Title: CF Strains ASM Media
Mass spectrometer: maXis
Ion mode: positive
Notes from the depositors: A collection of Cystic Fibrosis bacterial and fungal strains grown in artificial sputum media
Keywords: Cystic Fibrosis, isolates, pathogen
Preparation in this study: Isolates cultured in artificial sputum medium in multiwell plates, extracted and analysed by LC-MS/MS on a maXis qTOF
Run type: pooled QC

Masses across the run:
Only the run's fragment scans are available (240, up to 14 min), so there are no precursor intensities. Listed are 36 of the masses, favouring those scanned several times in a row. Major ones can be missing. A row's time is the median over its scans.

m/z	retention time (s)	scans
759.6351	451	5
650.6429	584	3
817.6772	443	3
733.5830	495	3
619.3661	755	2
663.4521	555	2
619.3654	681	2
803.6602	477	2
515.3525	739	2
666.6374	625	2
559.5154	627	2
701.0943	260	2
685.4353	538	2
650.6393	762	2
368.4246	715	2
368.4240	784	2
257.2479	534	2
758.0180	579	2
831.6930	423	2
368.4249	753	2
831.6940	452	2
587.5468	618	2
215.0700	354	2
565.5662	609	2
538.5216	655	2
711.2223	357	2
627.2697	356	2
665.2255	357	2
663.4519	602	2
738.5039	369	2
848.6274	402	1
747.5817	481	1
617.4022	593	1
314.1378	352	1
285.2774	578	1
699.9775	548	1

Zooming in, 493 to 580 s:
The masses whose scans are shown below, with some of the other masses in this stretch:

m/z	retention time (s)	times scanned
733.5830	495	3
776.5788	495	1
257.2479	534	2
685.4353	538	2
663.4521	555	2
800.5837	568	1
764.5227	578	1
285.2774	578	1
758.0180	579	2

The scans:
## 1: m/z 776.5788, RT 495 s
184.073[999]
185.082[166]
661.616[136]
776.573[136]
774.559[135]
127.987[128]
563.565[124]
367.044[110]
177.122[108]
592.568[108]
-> Best ion formula, uncertain: C42H83NO9P+. Class: Glycerophospholipids.
Peak assignments: m/z 184.073 C5H15NO4P+; m/z 185.082 C9H13O4+; m/z 592.568 C38H74NO3+ (loss of C4H9O6P); m/z 776.573 C42H83NO9P+ (precursor)

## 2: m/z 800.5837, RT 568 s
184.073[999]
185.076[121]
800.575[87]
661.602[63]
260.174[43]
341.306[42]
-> Probably PC 36:3;O, C44H82NO9P, as [M+H]+.
Peak assignments: m/z 184.073 C5H15NO4P+; m/z 341.306 C21H41O3+; m/z 800.575 C44H83NO9P+ (precursor)

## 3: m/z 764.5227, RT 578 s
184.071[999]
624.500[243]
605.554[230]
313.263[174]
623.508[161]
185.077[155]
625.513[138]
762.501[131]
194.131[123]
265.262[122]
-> Best ion formula, uncertain: C43H75NO8P+.

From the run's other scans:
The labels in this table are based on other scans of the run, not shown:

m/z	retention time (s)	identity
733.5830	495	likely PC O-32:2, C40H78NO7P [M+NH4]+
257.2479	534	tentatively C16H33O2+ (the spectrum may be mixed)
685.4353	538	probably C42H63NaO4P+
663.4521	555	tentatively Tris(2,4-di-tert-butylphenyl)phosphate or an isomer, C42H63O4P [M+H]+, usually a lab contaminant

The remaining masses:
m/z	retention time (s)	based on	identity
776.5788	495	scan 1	tentatively C42H83NO9P+
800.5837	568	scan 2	likely PC 36:3;O, C44H82NO9P [M+H]+
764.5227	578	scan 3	tentatively C43H75NO8P+
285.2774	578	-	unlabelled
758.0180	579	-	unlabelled